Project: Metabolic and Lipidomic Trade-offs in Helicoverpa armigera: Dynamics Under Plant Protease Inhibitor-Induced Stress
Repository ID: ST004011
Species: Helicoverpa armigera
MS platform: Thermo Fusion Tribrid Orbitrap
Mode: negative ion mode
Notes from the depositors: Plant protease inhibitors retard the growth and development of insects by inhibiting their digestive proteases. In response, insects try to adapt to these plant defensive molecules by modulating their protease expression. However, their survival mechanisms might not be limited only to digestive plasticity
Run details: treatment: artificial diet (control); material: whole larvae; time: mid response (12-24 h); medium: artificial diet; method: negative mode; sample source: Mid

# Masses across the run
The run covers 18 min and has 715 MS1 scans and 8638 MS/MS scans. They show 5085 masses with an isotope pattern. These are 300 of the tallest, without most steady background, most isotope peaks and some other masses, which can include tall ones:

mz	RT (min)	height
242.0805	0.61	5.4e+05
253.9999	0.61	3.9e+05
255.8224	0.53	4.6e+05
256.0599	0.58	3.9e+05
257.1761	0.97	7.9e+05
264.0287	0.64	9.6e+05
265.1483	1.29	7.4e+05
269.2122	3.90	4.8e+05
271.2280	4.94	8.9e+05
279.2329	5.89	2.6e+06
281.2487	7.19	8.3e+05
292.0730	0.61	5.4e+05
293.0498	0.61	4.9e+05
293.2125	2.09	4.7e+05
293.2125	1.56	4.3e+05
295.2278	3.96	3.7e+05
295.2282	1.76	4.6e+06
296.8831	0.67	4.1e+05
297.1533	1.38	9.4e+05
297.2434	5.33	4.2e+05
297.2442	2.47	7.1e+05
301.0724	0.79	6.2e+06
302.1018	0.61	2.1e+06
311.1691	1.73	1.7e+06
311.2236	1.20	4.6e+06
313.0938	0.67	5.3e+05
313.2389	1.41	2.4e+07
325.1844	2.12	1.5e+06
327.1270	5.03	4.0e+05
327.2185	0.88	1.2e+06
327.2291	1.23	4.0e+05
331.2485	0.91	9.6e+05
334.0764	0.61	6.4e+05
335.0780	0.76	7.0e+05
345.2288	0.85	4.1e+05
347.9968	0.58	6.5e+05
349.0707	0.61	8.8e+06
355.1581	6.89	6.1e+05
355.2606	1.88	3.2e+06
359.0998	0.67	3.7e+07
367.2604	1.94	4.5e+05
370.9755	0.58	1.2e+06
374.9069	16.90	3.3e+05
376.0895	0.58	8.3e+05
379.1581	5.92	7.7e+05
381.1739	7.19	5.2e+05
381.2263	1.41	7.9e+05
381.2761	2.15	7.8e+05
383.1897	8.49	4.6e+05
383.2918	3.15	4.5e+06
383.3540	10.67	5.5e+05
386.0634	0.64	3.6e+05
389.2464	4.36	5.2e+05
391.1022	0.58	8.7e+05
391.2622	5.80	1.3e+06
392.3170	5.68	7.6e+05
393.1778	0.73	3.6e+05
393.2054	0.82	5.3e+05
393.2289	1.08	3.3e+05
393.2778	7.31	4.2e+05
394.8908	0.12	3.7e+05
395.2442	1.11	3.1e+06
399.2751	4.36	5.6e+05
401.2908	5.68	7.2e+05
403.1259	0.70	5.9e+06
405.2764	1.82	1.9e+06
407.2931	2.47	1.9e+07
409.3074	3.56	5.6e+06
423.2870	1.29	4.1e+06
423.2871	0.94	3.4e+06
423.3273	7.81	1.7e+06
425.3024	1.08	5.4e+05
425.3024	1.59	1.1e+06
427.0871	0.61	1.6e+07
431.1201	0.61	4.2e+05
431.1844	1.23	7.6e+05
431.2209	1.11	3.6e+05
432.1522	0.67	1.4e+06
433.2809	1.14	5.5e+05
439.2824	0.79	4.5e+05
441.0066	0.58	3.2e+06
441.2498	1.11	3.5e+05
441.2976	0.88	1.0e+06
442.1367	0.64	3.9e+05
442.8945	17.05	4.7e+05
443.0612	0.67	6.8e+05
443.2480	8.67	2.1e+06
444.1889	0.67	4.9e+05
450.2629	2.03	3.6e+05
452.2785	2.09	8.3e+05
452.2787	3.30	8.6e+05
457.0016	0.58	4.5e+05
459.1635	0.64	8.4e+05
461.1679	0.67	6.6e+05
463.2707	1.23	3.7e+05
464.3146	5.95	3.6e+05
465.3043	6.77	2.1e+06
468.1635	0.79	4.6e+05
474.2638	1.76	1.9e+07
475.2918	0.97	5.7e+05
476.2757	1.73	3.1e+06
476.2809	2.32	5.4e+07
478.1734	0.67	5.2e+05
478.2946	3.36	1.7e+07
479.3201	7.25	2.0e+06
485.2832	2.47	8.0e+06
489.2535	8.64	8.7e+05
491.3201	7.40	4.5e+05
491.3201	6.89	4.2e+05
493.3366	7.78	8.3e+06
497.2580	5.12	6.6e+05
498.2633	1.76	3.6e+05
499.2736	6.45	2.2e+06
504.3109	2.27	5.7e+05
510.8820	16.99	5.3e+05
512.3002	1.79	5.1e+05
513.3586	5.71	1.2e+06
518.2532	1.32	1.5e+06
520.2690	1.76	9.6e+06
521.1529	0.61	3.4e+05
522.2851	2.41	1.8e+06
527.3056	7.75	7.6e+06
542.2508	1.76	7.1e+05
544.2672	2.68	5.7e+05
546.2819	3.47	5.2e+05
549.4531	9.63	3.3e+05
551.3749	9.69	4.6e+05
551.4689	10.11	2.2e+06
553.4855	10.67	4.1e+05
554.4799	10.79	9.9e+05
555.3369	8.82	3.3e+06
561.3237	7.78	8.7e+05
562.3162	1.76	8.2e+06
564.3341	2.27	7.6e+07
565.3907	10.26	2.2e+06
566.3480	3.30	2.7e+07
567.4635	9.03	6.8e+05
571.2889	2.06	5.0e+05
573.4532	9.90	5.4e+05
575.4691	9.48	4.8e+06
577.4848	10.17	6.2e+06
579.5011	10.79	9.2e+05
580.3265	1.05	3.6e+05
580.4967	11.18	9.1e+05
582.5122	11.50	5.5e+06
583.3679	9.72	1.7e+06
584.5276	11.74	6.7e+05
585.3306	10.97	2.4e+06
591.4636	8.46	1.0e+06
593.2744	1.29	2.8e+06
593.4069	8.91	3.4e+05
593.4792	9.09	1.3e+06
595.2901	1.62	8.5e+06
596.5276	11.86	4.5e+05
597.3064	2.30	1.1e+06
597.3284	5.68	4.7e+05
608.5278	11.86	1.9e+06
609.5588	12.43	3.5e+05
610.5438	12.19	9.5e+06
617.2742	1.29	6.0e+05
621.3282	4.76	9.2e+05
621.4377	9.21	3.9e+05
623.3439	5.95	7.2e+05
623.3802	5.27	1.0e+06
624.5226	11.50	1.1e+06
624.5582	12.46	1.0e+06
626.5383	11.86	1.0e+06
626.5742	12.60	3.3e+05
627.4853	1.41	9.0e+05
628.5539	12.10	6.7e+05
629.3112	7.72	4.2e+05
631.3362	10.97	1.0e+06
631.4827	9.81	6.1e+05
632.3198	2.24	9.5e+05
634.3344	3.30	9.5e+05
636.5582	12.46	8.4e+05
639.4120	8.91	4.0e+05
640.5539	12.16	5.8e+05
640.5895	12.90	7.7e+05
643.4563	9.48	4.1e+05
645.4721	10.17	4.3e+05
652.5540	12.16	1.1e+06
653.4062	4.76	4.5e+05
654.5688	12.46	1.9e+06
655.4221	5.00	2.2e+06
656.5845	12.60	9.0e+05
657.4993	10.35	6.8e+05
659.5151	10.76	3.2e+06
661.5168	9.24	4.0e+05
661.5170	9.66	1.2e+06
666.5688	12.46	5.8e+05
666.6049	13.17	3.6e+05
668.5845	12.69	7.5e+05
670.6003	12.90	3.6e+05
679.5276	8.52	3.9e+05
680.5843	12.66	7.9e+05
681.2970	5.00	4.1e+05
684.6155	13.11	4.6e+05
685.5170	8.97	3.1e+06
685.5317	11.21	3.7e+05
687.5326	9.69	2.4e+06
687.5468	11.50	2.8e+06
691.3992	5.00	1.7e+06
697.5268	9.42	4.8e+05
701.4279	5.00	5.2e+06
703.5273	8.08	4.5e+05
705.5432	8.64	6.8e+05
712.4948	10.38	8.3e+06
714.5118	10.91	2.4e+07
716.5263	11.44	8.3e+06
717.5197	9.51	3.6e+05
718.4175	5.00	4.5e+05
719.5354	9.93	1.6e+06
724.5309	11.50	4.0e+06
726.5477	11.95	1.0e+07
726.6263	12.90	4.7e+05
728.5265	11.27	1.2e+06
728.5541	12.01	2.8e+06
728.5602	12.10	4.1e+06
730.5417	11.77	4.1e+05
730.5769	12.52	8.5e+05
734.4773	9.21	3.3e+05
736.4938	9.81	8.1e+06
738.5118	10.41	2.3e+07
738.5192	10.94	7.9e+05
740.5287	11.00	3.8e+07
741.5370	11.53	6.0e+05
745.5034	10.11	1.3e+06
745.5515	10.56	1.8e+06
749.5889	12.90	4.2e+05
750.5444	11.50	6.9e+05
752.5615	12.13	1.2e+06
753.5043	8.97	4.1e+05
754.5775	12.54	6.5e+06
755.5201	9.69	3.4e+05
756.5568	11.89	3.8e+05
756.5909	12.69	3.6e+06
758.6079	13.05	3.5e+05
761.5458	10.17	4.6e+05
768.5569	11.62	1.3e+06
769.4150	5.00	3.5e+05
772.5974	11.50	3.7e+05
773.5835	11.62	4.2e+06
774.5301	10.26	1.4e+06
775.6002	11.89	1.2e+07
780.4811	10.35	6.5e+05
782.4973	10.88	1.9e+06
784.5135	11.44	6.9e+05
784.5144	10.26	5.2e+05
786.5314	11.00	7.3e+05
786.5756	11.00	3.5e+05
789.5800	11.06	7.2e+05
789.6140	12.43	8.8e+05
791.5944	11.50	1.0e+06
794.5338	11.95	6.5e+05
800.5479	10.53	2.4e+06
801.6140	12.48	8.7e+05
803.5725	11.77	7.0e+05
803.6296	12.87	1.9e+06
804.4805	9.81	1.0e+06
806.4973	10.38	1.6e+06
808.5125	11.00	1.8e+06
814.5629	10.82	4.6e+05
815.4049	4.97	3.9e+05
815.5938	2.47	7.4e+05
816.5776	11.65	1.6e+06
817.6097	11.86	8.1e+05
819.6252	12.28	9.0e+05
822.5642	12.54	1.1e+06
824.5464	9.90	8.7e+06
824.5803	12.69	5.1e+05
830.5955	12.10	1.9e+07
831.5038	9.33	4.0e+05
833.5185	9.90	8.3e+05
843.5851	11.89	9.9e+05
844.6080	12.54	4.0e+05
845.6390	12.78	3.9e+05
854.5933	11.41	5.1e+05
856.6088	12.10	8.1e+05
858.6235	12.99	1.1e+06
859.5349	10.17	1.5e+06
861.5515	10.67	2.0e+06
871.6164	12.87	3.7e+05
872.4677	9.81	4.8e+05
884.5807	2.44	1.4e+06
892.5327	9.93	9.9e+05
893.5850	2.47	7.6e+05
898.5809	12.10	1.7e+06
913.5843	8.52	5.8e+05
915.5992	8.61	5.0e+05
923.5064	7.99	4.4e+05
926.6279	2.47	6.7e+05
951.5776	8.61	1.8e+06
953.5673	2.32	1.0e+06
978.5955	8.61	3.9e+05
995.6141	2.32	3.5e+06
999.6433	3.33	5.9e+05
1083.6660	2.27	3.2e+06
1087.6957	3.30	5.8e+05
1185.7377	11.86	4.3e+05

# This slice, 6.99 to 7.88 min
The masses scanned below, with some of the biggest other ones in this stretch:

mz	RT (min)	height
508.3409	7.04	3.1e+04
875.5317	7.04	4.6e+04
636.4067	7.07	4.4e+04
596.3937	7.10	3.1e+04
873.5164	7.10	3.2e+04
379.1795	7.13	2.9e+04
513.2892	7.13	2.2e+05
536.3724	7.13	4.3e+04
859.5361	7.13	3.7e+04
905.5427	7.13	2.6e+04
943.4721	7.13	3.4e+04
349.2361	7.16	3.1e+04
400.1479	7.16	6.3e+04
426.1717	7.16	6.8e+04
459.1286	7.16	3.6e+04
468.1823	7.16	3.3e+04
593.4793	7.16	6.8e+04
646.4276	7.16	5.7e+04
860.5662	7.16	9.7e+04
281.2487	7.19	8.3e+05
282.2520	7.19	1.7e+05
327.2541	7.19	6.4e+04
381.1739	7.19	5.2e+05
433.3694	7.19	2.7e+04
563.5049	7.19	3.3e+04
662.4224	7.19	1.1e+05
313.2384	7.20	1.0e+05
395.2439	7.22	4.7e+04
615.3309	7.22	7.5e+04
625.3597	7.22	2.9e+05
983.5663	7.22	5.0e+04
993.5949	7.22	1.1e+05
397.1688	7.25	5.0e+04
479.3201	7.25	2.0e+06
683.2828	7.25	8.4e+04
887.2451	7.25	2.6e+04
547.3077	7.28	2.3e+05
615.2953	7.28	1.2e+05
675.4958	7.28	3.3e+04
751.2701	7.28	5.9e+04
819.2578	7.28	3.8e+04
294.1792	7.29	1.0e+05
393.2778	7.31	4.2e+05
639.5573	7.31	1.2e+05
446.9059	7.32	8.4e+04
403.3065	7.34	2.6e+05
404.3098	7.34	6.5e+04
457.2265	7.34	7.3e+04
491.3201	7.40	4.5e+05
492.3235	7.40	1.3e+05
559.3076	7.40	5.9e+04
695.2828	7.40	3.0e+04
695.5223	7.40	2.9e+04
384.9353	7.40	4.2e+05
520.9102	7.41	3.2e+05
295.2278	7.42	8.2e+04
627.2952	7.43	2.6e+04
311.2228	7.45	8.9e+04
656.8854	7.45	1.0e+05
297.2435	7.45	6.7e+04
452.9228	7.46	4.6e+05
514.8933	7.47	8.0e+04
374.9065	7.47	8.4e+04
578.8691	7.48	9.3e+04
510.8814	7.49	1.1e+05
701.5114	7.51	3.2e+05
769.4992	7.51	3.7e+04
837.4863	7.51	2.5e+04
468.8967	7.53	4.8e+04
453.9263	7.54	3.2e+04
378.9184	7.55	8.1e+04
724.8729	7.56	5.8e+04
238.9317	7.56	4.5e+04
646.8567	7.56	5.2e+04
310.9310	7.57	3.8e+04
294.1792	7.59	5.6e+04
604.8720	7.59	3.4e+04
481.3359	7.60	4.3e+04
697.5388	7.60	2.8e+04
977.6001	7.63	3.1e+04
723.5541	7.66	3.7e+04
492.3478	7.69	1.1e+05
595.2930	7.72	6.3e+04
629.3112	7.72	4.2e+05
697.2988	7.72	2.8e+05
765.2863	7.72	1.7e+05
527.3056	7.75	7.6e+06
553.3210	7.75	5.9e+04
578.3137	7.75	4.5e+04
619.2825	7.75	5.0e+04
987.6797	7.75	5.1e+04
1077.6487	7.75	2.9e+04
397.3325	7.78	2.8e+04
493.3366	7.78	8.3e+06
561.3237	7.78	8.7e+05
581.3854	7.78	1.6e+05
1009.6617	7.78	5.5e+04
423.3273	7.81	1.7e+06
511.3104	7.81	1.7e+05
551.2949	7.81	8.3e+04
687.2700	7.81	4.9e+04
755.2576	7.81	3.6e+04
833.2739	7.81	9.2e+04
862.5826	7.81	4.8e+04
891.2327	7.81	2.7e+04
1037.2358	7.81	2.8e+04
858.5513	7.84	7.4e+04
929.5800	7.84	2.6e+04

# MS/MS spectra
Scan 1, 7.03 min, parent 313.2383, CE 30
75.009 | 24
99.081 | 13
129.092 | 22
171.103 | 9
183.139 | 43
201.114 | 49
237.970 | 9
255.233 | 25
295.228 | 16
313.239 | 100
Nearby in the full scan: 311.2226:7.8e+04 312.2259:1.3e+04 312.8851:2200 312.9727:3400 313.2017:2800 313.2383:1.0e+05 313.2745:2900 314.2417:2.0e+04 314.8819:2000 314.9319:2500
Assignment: Ion formula C18H33O4-; adduct and structure open. Confidence 1.00. Likely class: Fatty Acyls.
Peak formulas, by exact mass:
  m/z 75.009 C2H3O3-
  m/z 99.081 C6H11O-
  m/z 129.092 C7H13O2-
  m/z 171.103 C9H15O3-
  m/z 183.139 C11H19O2-
  m/z 201.114 C10H17O4-
  m/z 255.233 C16H31O2-
  m/z 295.228 C18H31O3-
  m/z 313.239 precursor

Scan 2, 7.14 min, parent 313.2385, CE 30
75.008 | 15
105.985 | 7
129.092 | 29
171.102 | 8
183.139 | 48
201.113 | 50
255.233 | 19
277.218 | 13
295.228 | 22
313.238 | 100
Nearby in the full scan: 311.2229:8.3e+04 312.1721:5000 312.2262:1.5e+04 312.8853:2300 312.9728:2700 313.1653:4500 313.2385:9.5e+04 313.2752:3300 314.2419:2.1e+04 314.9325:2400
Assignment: Ion formula C18H33O4-; adduct and structure open. Confidence 1.00. Likely class: Fatty Acyls.
Peak formulas, by exact mass:
  m/z 75.008 C2H3O3-
  m/z 129.092 C7H13O2-
  m/z 171.102 C9H15O3-
  m/z 183.139 C11H19O2-
  m/z 201.113 C10H17O4-
  m/z 255.233 C16H31O2-
  m/z 277.218 C18H29O2-
  m/z 295.228 C18H31O3-
  m/z 313.238 precursor

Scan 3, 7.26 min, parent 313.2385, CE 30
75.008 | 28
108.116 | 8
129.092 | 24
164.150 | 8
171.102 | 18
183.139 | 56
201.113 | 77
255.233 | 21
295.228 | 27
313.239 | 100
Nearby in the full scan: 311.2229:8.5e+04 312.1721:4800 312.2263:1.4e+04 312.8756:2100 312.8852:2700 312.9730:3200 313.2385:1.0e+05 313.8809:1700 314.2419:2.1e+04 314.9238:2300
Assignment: Ion formula C18H33O4-; adduct and structure open. Confidence 1.00. Likely class: Fatty Acyls.
Peak formulas, by exact mass:
  m/z 75.008 C2H3O3-
  m/z 129.092 C7H13O2-
  m/z 171.102 C9H15O3-
  m/z 183.139 C11H19O2-
  m/z 201.113 C10H17O4-
  m/z 255.233 C16H31O2-
  m/z 295.228 C18H31O3-
  m/z 313.239 precursor

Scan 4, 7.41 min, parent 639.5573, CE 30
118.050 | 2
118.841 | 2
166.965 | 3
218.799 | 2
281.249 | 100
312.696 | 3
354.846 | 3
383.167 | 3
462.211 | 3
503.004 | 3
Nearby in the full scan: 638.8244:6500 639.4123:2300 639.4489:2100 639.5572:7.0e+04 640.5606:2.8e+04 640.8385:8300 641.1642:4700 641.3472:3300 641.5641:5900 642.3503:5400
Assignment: Ion formula probably C39H75O6-.
Peak formulas, by exact mass:
  m/z 281.249 C18H33O2-

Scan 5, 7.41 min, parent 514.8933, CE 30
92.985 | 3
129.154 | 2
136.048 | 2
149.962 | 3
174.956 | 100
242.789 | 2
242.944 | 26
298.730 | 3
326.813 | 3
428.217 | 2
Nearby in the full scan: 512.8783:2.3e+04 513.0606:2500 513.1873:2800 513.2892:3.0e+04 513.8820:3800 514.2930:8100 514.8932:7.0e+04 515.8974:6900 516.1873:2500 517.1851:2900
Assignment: Likely inorganic or metal-containing ion. Confidence 0.65.

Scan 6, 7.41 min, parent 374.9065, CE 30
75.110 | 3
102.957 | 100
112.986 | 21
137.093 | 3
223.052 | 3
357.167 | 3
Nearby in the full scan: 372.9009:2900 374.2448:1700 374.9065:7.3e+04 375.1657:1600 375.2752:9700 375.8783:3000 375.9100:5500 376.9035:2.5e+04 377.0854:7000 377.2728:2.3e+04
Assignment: Likely inorganic or metal-containing ion. Confidence 0.65.

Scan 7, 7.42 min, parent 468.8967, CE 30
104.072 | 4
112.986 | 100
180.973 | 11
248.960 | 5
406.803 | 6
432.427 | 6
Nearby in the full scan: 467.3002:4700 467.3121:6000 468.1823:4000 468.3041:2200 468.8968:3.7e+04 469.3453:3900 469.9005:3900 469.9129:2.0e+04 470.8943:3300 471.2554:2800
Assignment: Likely salt cluster ion: C7H3O10F6Na3K-. Confidence 0.67.

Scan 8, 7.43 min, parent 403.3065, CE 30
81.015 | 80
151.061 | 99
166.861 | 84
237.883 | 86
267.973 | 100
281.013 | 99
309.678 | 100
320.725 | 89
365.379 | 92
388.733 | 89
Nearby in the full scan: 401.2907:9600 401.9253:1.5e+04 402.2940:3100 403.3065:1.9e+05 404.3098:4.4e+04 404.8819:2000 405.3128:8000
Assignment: Ion formula probably C22H43O6-. Much of the strong signal is not assigned to this ion.

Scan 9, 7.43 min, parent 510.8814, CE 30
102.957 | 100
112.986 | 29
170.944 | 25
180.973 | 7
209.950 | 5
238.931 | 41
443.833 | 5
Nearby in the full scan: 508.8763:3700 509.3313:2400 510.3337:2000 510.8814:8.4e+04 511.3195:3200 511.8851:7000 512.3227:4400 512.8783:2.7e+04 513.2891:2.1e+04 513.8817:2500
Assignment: Likely inorganic or metal-containing ion. Confidence 0.80.

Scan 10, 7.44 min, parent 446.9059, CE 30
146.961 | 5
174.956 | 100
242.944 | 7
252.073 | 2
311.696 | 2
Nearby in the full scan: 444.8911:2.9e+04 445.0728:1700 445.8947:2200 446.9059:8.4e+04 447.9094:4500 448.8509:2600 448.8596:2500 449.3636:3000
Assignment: Likely inorganic or metal-containing ion. This scan alone may not settle the call. Confidence 0.78.

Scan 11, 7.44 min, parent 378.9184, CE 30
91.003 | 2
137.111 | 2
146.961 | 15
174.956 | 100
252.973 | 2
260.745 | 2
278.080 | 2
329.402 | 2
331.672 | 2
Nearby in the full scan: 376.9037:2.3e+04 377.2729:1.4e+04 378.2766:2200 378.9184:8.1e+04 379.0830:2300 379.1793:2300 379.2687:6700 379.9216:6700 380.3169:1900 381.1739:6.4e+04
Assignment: Likely inorganic or metal-containing ion. Confidence 0.65.

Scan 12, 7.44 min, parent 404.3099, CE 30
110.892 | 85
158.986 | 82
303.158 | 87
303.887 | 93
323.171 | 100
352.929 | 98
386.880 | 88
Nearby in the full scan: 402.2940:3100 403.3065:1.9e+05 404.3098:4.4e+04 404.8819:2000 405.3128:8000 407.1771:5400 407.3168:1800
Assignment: Ion formula probably C22H43O6-. What was isolated is the M+1 isotope of that ion.

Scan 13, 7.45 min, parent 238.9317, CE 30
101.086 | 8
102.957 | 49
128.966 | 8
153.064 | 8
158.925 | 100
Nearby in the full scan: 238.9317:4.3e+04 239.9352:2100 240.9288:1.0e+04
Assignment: Likely inorganic or metal-containing ion. This scan alone may not settle the call. Confidence 0.78.

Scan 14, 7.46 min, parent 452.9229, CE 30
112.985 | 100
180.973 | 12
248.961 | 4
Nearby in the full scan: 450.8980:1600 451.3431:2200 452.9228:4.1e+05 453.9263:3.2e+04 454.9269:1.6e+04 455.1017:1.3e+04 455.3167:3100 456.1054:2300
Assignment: Likely salt cluster ion: C7H7O14Na6-. Confidence 0.96.

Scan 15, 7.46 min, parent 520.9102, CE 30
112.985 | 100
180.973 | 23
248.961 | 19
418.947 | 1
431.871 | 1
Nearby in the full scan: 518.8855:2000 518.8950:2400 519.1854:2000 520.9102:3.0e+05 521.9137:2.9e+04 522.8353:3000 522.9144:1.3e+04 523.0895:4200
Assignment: Likely inorganic or metal-containing ion. Confidence 0.80.

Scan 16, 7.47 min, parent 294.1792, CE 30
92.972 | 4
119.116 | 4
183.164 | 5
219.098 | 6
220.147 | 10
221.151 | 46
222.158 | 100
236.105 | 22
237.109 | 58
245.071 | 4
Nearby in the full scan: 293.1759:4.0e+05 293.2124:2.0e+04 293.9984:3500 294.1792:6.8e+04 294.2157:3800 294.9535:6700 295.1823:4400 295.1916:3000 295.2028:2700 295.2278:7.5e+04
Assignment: Ion formula C17H25O4-; adduct and structure open. What was isolated is the M+1 isotope of that ion.

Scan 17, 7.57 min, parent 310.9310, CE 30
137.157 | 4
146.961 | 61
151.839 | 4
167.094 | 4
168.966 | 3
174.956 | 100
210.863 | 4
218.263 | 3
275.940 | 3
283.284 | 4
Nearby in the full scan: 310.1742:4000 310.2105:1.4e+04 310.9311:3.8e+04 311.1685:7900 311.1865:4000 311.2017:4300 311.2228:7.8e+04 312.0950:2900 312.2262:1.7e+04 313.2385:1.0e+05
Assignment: Likely inorganic or metal-containing ion. Confidence 0.65. The spectrum may be mixed.

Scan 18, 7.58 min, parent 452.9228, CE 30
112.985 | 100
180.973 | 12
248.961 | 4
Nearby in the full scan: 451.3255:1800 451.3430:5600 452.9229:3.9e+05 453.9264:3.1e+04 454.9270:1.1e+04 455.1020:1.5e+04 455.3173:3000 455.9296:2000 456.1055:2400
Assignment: Likely salt cluster ion: C7H7O14Na6-. Confidence 0.96.

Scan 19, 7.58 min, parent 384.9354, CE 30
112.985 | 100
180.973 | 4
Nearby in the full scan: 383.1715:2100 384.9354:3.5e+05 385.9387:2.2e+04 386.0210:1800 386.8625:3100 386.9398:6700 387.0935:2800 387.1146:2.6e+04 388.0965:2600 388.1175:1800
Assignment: Likely salt cluster ion: C6O6F9Na2-. Confidence 0.96.

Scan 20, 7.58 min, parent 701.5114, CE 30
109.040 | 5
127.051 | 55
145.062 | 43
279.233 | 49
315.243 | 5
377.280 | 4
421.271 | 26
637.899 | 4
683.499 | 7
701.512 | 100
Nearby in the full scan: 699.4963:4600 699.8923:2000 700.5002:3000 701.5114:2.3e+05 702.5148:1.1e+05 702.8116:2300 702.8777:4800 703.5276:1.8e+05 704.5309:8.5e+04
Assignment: Ion formula probably C41H69N2O7-. Confidence 0.66.
Peak formulas, by exact mass:
  m/z 109.040 C5H5N2O-
  m/z 127.051 C5H7N2O2-
  m/z 145.062 C5H9N2O3-
  m/z 279.233 C18H31O2-
  m/z 377.280 C22H37N2O3-
  m/z 421.271 C23H37N2O5-
  m/z 683.499 C41H67N2O6-
  m/z 701.512 precursor

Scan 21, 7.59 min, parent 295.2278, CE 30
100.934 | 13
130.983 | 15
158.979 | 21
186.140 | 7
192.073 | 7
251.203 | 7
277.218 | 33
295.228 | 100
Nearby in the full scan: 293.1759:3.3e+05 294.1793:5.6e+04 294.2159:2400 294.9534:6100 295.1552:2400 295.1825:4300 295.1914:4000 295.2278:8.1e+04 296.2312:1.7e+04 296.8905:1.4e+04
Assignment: Ion formula C18H31O3-; adduct and structure open.

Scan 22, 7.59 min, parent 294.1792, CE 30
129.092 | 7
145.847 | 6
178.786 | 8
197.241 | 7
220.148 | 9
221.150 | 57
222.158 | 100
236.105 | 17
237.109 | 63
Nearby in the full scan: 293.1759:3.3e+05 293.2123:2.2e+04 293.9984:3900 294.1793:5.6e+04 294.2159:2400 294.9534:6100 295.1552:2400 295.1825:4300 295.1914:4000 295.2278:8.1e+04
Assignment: Ion formula C17H25O4-; adduct and structure open. What was isolated is the M+1 isotope of that ion.

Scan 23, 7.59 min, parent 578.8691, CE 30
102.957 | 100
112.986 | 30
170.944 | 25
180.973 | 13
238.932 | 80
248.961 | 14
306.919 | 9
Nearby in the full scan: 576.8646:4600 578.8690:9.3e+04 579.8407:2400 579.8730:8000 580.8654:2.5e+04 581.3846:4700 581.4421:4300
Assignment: Likely inorganic or metal-containing ion. Confidence 0.80.

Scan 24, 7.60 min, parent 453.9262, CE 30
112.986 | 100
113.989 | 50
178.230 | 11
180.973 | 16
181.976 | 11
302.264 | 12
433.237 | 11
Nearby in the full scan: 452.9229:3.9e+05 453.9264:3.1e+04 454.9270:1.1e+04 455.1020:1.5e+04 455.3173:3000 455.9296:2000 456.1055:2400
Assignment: Likely inorganic or metal-containing ion. Confidence 0.80.

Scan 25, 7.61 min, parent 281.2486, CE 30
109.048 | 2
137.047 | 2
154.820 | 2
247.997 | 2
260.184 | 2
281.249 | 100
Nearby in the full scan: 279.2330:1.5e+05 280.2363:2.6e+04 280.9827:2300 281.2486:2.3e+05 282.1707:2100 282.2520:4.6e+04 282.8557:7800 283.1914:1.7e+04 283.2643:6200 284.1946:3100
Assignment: Ion formula C18H33O2-; adduct and structure open.

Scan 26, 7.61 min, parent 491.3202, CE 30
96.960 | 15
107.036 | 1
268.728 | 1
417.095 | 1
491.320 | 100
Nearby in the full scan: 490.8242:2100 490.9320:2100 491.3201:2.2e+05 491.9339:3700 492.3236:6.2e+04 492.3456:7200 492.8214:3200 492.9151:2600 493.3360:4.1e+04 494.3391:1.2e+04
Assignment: [M-H]- of C29H48O4S; probably CCC(C=CC(C)C1CCC2C3CC=C4CC(OS(=O)(=O)O)CCC4(C)C3CCC12C)C(C)C or a near isomer. Confidence 0.81. Likely class: Steroids and steroid derivatives.
Peak formulas, by exact mass:
  m/z 96.960 HO4S-
  m/z 107.036 C3H7O4-
  m/z 491.320 precursor
Possible structures for C29H48O4S [M-H]- (probability):
  CCC(C=CC(C)C1CCC2C3CC=C4CC(OS(=O)(=O)O)CCC4(C)C3CCC12C)C(C)C: 0.40
  C=C(C)C(C)C(C)CC(C)C1CCC2C3CC=C4CC(OS(=O)(=O)O)CCC4(C)C3CCC12C: 0.09
  CC(C)C(CCC(C)C1CCC2C3CC=C4C5CC5(C)CCC4(C)C3CCC12C)OS(=O)(=O)O: 0.08
  Hymenosulfate, CC(=CC(C)C1CCC2C3CC=C4CC(OS(=O)(=O)O)CCC4(C)C3CCC12C)C(C)C(C)C: 0.08
  C=C(C)C(C)C=CC(C)C1CCC2(C)C3CCC4CC(OS(=O)(=O)O)CCC4(C)C3CCC12C: 0.05
  something else: 0.30

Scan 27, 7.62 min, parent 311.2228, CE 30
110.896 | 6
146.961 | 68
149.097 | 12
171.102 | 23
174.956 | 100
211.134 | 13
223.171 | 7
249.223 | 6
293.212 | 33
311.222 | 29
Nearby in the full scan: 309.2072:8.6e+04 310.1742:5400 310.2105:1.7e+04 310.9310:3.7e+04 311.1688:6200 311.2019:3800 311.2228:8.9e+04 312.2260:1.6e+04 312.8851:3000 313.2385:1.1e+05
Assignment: Ion formula probably C18H31O4-. Much of the strong signal is not assigned to this ion.

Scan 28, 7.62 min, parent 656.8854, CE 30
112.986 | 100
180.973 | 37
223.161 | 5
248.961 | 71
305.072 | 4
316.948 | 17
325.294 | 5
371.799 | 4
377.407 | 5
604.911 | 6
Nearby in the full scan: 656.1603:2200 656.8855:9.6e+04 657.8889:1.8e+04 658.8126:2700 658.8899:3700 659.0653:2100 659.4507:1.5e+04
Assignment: Likely inorganic or metal-containing ion. Confidence 0.80.

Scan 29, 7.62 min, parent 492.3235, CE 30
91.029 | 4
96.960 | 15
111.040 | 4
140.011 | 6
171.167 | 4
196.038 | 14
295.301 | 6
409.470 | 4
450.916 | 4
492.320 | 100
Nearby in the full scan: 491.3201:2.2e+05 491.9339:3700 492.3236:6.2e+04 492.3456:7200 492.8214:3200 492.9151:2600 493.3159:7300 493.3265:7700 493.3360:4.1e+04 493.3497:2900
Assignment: Ion formula probably C29H47O4S-. What was isolated is the M+1 isotope of that ion.

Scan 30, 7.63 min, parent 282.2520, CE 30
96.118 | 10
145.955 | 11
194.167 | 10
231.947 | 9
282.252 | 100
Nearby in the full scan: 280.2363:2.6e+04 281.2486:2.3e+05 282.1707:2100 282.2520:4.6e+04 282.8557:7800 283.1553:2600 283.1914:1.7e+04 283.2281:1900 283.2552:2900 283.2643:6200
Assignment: Ion formula C18H33O2-; adduct and structure open. What was isolated is the M+1 isotope of that ion.

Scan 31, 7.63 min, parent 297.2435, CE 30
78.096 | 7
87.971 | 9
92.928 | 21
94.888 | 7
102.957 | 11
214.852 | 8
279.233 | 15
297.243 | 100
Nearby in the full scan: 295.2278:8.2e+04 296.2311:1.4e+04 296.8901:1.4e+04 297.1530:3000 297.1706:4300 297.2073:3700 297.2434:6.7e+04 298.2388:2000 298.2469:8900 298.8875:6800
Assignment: Ion formula probably C18H33O3-.

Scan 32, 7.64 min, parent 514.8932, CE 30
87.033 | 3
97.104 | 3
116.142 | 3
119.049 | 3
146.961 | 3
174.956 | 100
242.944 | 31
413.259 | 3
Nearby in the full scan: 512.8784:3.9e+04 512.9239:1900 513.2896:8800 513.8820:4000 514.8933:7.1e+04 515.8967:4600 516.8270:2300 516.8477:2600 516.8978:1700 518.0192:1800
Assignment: Likely inorganic or metal-containing ion. This scan alone may not settle the call. Confidence 0.78.

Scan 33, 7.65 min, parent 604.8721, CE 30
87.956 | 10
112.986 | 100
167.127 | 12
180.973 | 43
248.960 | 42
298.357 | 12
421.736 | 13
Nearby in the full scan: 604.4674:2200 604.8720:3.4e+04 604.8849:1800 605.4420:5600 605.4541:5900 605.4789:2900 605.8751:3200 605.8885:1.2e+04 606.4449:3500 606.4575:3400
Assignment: Likely inorganic or metal-containing ion. Confidence 0.80.

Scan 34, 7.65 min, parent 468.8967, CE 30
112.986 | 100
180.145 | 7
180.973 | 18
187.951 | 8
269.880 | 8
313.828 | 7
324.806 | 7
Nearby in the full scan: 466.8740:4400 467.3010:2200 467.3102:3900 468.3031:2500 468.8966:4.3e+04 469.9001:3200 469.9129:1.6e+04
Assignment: Likely inorganic or metal-containing ion. Confidence 0.65.

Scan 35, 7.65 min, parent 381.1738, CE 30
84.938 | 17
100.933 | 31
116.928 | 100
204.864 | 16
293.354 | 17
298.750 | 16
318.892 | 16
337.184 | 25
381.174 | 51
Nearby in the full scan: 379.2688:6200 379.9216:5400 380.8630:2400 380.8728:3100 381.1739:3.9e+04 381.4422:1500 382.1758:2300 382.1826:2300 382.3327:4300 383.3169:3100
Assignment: Likely chromium adduct ion: CrC18H33O5-. Confidence 0.50.

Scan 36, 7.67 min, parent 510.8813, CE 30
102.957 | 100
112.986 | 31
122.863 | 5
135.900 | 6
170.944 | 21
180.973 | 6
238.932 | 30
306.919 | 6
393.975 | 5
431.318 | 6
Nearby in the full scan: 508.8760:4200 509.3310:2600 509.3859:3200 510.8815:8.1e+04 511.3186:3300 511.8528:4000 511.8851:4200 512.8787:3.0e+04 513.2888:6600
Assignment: Likely inorganic or metal-containing ion. Confidence 0.80.

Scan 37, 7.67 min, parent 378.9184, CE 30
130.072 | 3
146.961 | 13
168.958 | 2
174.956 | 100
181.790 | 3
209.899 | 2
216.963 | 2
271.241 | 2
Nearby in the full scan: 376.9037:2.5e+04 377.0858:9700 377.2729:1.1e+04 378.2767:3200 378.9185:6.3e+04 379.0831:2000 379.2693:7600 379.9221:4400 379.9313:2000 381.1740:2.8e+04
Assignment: Likely inorganic or metal-containing ion. Confidence 0.65.

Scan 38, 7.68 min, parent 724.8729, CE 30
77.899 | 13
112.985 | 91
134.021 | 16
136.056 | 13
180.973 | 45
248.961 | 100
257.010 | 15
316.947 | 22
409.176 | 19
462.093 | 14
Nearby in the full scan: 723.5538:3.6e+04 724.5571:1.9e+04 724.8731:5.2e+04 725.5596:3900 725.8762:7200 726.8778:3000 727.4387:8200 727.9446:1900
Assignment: Likely salt cluster ion: C11H7O18F6Na8-. Confidence 0.87.

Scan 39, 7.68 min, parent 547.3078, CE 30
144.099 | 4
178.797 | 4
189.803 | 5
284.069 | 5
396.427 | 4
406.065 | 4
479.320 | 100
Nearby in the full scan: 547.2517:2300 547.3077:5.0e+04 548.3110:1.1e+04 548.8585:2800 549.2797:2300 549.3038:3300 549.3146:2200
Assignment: Ion formula probably C29H48NaO6S-. This ion alone may not settle the call. Confidence 0.62.
Peak formulas, by exact mass:
  m/z 479.320 C28H47O4S-

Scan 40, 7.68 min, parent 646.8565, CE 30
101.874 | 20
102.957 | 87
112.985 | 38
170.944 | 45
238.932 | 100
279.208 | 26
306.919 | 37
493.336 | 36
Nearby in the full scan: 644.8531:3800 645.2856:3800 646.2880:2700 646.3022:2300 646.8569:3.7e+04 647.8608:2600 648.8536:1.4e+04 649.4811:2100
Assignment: Likely inorganic or metal-containing ion. Confidence 0.80.

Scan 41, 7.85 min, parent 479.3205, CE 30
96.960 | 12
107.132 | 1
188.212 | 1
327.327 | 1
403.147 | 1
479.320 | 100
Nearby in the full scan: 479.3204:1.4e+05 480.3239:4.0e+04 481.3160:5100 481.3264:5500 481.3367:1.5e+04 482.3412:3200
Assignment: [M-H]- of C28H48O4S; probably CC(C)C(C)CCC(C)C1CCC2C3CC=C4CC(OS(=O)(=O)O)CCC4(C)C3CCC12C or a near isomer. Confidence 0.81. Likely class: Steroids and steroid derivatives.
Peak formulas, by exact mass:
  m/z 96.960 HO4S-
  m/z 327.327 C21H43O2-
  m/z 479.320 precursor
Possible structures for C28H48O4S [M-H]- (probability):
  CC(C)C(C)CCC(C)C1CCC2C3CC=C4CC(OS(=O)(=O)O)CCC4(C)C3CCC12C: 0.27
  C=C(CCC(C)C1CCC2C3CCC4CC(OS(=O)(=O)O)CCC4(C)C3CCC12C)C(C)C: 0.05
  something else: 0.68

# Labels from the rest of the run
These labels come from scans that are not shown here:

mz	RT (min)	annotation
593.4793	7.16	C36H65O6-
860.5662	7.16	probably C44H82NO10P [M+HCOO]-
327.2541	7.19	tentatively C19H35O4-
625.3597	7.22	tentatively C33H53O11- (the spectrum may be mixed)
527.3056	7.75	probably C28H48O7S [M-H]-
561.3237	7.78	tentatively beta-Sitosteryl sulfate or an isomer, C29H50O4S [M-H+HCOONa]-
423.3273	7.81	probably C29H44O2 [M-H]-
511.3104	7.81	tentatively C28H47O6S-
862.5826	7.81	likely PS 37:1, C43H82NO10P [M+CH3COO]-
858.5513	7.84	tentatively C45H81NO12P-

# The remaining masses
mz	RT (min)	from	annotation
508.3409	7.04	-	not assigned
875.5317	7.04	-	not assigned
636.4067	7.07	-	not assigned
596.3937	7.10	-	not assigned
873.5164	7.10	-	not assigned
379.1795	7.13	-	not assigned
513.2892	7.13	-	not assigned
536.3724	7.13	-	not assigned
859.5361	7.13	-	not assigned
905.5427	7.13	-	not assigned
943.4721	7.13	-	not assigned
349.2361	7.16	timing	probably [M-H+HCOONa]- of the molecule that gives 281.2487 (C18H34O2)
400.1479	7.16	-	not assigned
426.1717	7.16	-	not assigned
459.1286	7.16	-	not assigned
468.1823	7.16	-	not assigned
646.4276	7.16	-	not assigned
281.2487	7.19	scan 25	probably C18H33O2-, which with 349.2361 and 563.5049 fits [M-H]- of C18H34O2
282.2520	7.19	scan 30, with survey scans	probably an isotope peak of 281.2487
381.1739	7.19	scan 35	probably a chromium adduct ion
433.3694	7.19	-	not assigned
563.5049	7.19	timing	probably [2M-H]- of the molecule that gives 281.2487 (C18H34O2)
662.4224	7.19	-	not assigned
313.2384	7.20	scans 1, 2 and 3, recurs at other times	C18H33O4- (perhaps background, or a peak's tail)
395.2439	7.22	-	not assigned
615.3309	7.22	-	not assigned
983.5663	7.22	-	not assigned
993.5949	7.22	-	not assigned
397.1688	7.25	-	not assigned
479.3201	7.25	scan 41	likely CC(C)C(C)CCC(C)C1CCC2C3CC=C4CC(OS(=O)(=O)O)CCC4(C)C3CCC12C or an isomer, C28H48O4S [M-H]-
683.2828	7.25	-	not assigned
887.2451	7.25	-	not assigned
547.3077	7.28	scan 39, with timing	probably [M-H+HCOONa]- of the molecule that gives 479.3201 (C28H48O4S)
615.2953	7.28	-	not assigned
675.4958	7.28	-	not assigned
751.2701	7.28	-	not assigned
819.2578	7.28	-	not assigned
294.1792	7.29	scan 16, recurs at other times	perhaps an isotope peak of C17H25O4- (perhaps background, or a peak's tail)
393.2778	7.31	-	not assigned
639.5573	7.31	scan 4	tentatively C39H75O6-
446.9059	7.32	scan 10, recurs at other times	probably an inorganic or metal-containing ion (perhaps background, or a peak's tail)
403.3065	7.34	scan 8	tentatively C22H43O6- (the spectrum may be mixed)
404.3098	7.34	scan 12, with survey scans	probably an isotope peak of 403.3065
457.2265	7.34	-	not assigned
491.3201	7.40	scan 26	likely CCC(C=CC(C)C1CCC2C3CC=C4CC(OS(=O)(=O)O)CCC4(C)C3CCC12C)C(C)C or an isomer, C29H48O4S [M-H]-
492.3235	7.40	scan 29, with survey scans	probably an isotope peak of 491.3201
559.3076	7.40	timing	probably [M-H+HCOONa]- of the molecule that gives 491.3201 (C29H48O4S)
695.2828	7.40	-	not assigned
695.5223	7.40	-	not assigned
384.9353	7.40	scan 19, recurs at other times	probably a salt cluster ion (perhaps background, or a peak's tail)
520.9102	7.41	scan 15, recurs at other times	probably an inorganic or metal-containing ion (perhaps background, or a peak's tail)
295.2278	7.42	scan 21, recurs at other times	probably C18H31O3- (perhaps background, or a peak's tail)
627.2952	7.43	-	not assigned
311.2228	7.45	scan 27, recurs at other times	tentatively C18H31O4- (the spectrum may be mixed) (perhaps background, or a peak's tail)
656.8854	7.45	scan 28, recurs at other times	probably an inorganic or metal-containing ion (perhaps background, or a peak's tail)
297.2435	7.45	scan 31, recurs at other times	tentatively C18H33O3- (perhaps background, or a peak's tail)
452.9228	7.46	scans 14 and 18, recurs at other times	probably a salt cluster ion (perhaps background, or a peak's tail)
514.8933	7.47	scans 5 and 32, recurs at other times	probably an inorganic or metal-containing ion (perhaps background, or a peak's tail)
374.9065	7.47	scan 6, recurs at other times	probably an inorganic or metal-containing ion (perhaps background, or a peak's tail)
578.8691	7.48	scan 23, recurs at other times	probably an inorganic or metal-containing ion (perhaps background, or a peak's tail)
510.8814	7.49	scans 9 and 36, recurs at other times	probably an inorganic or metal-containing ion (perhaps background, or a peak's tail)
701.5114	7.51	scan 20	tentatively C41H69N2O7-
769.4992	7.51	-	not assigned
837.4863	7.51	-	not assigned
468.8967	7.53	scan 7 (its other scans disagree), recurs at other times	probably a salt cluster ion (perhaps background, or a peak's tail)
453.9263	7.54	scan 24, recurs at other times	probably an inorganic or metal-containing ion (perhaps background, or a peak's tail)
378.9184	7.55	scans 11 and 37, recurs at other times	probably an inorganic or metal-containing ion (perhaps background, or a peak's tail)
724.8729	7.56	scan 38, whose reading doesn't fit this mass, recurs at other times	not assigned (perhaps background, or a peak's tail)
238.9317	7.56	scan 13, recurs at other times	probably an inorganic or metal-containing ion (perhaps background, or a peak's tail)
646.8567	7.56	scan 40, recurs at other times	probably an inorganic or metal-containing ion (perhaps background, or a peak's tail)
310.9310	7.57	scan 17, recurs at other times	probably an inorganic or metal-containing ion (perhaps background, or a peak's tail)
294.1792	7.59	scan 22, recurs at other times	perhaps an isotope peak of C17H25O4- (perhaps background, or a peak's tail)
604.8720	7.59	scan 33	probably an inorganic or metal-containing ion
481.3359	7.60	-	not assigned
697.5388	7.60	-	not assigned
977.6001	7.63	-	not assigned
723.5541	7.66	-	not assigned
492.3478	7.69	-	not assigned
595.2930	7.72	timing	probably [M-H+HCOONa]- of the molecule that gives 527.3056 (C28H48O7S)
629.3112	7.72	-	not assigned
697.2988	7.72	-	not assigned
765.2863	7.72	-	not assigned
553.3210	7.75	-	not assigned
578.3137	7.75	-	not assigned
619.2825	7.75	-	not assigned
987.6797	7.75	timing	probably [2M-H]- of the molecule that gives 561.3237 (tentatively beta-Sitosteryl sulfate or an isomer)
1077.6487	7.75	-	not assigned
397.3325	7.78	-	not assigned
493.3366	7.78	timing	probably [M-H]- of the molecule that gives 561.3237 (tentatively beta-Sitosteryl sulfate or an isomer)
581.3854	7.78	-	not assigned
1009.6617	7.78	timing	probably [2M+Na-2H]- of the molecule that gives 561.3237 (tentatively beta-Sitosteryl sulfate or an isomer)
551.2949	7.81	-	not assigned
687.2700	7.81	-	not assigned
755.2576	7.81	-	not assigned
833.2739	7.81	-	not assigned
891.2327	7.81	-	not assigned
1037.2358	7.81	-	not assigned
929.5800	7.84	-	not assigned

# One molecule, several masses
- At 7.19 min, 3 masses probably come from one molecule, C18H34O2: 281.2487 [M-H]-, 349.2361 [M-H+HCOONa]- and 563.5049 [2M-H]-.
- At 7.25 min, 2 masses probably come from one molecule, likely CC(C)C(C)CCC(C)C1CCC2C3CC=C4CC(OS(=O)(=O)O)CCC4(C)C3CCC12C or an isomer (C28H48O4S): 479.3201 [M-H]- and 547.3077 [M-H+HCOONa]-.
- At 7.40 min, 2 masses probably come from one molecule, likely CCC(C=CC(C)C1CCC2C3CC=C4CC(OS(=O)(=O)O)CCC4(C)C3CCC12C)C(C)C or an isomer (C29H48O4S): 491.3201 [M-H]- and 559.3076 [M-H+HCOONa]-.
- At 7.75 min, 2 masses probably come from one molecule, C28H48O7S: 527.3056 [M-H]- and 595.2930 [M-H+HCOONa]-.
- At 7.78 min, 4 masses probably come from one molecule, tentatively beta-Sitosteryl sulfate or an isomer (C29H50O4S): 561.3237 [M-H+HCOONa]-, 493.3366 [M-H]-, 987.6797 [2M-H]- and 1009.6617 [2M+Na-2H]-.